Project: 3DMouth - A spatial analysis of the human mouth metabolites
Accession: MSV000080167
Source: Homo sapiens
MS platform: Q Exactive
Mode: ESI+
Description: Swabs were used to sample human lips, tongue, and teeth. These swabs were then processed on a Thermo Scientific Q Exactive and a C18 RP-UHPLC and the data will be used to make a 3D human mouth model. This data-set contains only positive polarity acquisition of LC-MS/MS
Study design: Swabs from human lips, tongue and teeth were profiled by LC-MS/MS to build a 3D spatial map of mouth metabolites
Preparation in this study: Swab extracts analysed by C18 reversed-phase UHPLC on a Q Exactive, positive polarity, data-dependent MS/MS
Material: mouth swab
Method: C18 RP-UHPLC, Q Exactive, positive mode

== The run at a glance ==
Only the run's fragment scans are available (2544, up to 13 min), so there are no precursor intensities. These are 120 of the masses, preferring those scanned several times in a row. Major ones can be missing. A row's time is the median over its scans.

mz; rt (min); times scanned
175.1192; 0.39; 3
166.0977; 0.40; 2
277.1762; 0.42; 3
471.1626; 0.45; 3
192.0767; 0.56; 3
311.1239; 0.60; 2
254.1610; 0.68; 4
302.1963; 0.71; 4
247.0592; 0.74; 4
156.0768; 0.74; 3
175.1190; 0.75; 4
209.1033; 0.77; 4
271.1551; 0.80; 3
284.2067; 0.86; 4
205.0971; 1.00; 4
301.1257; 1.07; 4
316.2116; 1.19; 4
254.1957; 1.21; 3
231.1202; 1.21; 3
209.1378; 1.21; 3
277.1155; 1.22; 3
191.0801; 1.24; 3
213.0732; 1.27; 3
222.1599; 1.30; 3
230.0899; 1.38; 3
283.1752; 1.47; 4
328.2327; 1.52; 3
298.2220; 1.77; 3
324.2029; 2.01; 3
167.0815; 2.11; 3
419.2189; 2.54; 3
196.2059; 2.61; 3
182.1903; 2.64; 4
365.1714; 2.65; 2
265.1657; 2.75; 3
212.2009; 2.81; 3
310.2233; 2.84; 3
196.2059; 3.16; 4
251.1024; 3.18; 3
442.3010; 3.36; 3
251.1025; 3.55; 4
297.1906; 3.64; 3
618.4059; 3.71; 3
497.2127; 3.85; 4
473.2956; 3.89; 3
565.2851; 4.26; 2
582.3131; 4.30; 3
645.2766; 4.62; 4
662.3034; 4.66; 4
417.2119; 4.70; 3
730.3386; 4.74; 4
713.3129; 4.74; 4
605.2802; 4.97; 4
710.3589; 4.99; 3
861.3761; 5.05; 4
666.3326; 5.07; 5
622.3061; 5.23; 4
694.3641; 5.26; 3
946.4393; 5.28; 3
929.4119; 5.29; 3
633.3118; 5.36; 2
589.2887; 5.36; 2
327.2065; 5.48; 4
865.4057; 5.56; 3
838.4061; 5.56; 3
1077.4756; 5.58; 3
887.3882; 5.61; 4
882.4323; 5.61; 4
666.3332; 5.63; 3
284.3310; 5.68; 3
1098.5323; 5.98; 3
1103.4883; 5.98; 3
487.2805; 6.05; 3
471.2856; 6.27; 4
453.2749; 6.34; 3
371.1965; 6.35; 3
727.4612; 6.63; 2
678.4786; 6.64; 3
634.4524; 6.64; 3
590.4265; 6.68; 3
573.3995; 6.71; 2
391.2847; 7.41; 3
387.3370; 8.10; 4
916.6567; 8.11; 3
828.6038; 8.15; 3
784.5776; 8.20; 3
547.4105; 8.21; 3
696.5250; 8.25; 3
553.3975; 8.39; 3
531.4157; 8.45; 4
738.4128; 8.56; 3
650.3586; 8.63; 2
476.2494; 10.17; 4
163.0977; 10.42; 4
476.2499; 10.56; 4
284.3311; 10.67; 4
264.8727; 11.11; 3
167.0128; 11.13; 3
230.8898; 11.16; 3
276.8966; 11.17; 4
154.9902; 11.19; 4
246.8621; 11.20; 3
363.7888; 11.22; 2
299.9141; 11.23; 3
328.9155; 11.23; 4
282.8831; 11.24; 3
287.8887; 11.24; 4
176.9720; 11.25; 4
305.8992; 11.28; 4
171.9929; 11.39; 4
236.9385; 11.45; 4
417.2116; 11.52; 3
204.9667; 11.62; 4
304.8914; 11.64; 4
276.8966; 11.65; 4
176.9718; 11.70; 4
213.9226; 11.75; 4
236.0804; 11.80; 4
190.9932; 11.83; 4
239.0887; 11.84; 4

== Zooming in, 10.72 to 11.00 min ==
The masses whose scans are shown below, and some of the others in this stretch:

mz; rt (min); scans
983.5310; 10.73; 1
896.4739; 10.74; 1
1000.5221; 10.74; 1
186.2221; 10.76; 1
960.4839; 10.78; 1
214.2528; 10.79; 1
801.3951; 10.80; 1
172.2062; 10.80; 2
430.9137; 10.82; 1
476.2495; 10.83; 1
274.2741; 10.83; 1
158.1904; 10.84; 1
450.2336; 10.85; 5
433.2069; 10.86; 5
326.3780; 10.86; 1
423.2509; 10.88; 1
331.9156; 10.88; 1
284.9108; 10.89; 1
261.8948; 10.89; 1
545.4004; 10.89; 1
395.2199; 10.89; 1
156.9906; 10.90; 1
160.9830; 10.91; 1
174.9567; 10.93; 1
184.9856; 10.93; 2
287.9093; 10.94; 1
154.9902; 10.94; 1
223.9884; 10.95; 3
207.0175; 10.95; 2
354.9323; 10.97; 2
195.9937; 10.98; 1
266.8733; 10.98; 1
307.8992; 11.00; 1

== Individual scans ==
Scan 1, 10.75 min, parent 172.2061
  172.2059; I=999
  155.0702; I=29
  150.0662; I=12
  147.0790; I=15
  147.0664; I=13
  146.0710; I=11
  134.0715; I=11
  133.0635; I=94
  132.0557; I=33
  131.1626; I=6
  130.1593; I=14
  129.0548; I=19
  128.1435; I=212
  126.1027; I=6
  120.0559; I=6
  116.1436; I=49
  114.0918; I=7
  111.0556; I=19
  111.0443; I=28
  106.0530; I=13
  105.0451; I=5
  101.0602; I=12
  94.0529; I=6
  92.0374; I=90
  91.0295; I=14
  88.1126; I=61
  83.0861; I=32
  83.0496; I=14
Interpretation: C11H26N+; most likely C11H25N as [M+H]+. No structure assigned. Class: Organonitrogen compounds. A better scan would help confirm this.
Fragment ions:
83.0861 C6H11+
88.1126 C5H14N+ (C6H12 lost)
116.1436 C7H18N+ (C4H8 lost)
128.1435 C8H18N+ (C3H8 lost)
130.1593 C8H20N+ (C3H6 lost)
172.2059 C11H26N+ (precursor)

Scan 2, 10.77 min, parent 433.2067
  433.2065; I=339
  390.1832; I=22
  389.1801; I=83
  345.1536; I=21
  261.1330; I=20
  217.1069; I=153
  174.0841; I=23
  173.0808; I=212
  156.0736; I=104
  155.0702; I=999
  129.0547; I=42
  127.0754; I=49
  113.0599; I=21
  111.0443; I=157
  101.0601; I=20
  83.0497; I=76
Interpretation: [M+H]+ of C20H32O10; best candidate, uncertain: 1,4,7,14,17,20-hexaoxacyclohexacosane-8,13,21,26-tetrone, O=C1CCCCC(=O)OCCOCCOC(=O)CCCCC(=O)OCCOCCO1.
Ranked candidates for C20H32O10 [M+H]+:
1,4,7,14,17,20-hexaoxacyclohexacosane-8,13,21,26-tetrone, O=C1CCCCC(=O)OCCOCCOC(=O)CCCCC(=O)OCCOCCO1 (67%)
not listed (33%)
Fragment ions:
83.0497 C5H7O+
111.0443 C6H7O2+
127.0754 C7H11O2+
129.0547 C6H9O3+
173.0808 C8H13O4+
217.1069 C10H17O5+
389.1801 C18H29O9+ (C2H4O lost)
433.2065 C20H33O10+ (precursor)

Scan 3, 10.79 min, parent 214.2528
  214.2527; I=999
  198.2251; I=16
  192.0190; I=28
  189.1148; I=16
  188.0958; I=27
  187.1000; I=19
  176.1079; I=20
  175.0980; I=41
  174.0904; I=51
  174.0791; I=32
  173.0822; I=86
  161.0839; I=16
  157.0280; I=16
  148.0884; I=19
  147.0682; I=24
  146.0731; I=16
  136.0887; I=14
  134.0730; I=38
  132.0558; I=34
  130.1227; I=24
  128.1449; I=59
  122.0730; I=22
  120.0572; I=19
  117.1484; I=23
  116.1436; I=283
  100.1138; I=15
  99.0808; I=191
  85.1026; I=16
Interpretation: Ion formula probably C14H32N+. A better scan would help confirm this.

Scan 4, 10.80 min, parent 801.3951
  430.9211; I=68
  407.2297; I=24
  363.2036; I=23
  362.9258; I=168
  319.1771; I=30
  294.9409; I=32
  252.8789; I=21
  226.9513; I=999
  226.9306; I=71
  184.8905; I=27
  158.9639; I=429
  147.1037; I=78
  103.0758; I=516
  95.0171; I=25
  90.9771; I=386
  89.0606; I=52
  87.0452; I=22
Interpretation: By mass alone: 103.0758 C5H11O2+, 89.0606 C4H9O2+. Formula: undetermined. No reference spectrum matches.

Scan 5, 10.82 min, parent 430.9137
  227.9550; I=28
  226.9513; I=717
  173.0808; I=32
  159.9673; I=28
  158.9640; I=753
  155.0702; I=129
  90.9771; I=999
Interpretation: Likely salt cluster ion.

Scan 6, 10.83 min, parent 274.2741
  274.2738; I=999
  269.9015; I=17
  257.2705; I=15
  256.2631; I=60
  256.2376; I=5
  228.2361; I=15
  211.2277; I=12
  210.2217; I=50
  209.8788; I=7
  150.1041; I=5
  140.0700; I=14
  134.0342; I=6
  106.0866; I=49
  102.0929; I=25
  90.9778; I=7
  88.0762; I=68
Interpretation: Ion formula C16H36NO2+; adduct and structure open. A better scan would help confirm this.
Fragment ions:
210.2217 C14H28N+
256.2631 C16H34NO+ (H2O lost)
274.2738 C16H36NO2+ (precursor)

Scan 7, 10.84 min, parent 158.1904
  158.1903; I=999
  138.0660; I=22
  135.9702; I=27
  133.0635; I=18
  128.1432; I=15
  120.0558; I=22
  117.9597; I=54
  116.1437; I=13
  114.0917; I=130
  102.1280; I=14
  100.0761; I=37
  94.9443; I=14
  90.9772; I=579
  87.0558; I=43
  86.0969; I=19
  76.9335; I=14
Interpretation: Likely inorganic or metal-containing ion. A better scan would help confirm this.

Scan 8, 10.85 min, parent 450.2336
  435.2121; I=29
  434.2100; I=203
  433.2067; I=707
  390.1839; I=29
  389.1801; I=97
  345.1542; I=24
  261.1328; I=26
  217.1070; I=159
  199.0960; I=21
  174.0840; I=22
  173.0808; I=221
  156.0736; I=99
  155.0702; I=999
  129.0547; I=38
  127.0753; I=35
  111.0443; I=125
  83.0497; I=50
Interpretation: Likely 1,4,7,14,17,20-hexaoxacyclohexacosane-8,13,21,26-tetrone, O=C1CCCCC(=O)OCCOCCOC(=O)CCCCC(=O)OCCOCCO1 (C20H32O10, [M+NH4]+). Class: Carboxylic acids and derivatives.
Ranked candidates for C20H32O10 [M+NH4]+:
1,4,7,14,17,20-hexaoxacyclohexacosane-8,13,21,26-tetrone, O=C1CCCCC(=O)OCCOCCOC(=O)CCCCC(=O)OCCOCCO1 (74%)
not listed (26%)
Fragment ions:
83.0497 C5H7O+
111.0443 C6H7O2+
173.0808 C8H13O4+
217.1070 C10H17O5+
389.1801 C18H29O9+ (C2H7NO lost)
433.2067 C20H33O10+ (NH3 lost)

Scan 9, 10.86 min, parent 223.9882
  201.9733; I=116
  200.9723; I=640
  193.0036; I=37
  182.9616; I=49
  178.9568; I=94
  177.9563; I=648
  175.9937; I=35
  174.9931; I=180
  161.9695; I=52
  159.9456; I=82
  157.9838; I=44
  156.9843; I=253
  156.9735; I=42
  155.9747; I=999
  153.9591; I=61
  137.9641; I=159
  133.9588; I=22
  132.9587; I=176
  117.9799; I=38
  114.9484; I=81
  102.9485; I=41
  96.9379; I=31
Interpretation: Likely inorganic or metal-containing ion.

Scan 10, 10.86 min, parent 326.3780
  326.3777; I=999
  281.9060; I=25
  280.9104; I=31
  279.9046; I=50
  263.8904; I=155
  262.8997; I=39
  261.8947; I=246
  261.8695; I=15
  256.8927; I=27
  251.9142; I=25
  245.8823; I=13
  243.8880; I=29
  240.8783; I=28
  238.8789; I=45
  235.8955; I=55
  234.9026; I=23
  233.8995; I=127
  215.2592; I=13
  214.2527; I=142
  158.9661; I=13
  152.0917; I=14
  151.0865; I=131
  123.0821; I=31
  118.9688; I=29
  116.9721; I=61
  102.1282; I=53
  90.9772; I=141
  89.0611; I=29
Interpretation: Ion formula probably C22H48N+. This spectrum alone may not be enough to confirm it.

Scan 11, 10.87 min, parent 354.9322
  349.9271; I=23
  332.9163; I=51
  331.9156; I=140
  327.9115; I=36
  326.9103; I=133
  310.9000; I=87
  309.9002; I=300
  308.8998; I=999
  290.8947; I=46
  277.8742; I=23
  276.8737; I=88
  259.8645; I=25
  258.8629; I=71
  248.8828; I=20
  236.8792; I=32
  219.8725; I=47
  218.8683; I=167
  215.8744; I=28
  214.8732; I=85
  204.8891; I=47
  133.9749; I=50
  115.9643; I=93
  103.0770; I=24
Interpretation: Likely inorganic or metal-containing ion.

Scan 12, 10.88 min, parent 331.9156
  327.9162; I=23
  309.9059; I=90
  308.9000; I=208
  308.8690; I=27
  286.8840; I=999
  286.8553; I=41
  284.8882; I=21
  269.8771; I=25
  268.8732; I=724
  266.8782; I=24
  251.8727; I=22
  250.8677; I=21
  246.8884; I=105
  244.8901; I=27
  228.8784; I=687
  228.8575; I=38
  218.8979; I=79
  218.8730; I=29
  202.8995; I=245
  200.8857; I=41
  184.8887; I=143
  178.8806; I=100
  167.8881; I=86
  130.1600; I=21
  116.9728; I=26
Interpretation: Likely inorganic or metal-containing ion.

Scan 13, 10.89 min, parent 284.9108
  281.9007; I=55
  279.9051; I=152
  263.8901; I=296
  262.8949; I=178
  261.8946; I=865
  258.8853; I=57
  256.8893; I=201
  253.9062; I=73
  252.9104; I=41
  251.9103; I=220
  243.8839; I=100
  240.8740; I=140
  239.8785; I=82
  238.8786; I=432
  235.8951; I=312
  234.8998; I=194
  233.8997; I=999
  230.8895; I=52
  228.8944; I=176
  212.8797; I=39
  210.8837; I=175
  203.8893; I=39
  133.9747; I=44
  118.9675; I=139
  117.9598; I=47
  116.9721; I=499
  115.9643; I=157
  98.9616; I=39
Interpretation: Likely inorganic or metal-containing ion.

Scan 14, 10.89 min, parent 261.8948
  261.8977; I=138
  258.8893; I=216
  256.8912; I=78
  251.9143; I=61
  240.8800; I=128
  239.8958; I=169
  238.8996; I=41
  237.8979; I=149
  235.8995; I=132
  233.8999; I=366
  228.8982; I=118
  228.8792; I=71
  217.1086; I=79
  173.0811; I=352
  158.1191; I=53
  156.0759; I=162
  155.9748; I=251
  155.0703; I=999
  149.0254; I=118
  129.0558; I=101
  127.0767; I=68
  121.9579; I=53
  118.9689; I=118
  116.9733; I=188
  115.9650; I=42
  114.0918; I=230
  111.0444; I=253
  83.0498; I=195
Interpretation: Likely inorganic or metal-containing ion.

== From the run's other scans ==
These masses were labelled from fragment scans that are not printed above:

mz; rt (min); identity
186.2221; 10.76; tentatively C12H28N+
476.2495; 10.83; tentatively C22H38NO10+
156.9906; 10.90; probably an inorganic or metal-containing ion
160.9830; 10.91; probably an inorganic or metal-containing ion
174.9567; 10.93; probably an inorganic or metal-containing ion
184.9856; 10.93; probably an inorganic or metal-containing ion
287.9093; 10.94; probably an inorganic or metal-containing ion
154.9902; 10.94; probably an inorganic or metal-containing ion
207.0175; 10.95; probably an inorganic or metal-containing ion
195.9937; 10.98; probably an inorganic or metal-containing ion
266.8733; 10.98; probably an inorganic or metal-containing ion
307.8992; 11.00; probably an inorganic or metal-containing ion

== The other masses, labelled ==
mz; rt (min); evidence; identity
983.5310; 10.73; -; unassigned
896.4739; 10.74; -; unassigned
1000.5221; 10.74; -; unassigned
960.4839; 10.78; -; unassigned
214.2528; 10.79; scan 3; tentatively C14H32N+
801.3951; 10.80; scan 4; unassigned
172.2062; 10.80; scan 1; probably C11H25N [M+H]+
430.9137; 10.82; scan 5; probably a salt cluster ion
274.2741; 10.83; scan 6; probably C16H36NO2+
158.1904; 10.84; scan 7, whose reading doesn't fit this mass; unassigned
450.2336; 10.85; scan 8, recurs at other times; likely 1,4,7,14,17,20-hexaoxacyclohexacosane-8,13,21,26-tetrone, C20H32O10 [M+NH4]+, usually a lab contaminant (perhaps background, or a peak's tail)
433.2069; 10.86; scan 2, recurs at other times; tentatively 1,4,7,14,17,20-hexaoxacyclohexacosane-8,13,21,26-tetrone, C20H32O10 [M+H]+, usually a lab contaminant (perhaps background, or a peak's tail)
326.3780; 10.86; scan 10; tentatively C22H48N+
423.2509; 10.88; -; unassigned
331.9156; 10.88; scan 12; probably an inorganic or metal-containing ion
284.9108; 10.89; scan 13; probably an inorganic or metal-containing ion
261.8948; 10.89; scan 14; probably an inorganic or metal-containing ion
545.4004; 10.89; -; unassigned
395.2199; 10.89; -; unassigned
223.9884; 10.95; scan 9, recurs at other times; probably an inorganic or metal-containing ion (perhaps background, or a peak's tail)
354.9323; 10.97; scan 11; probably an inorganic or metal-containing ion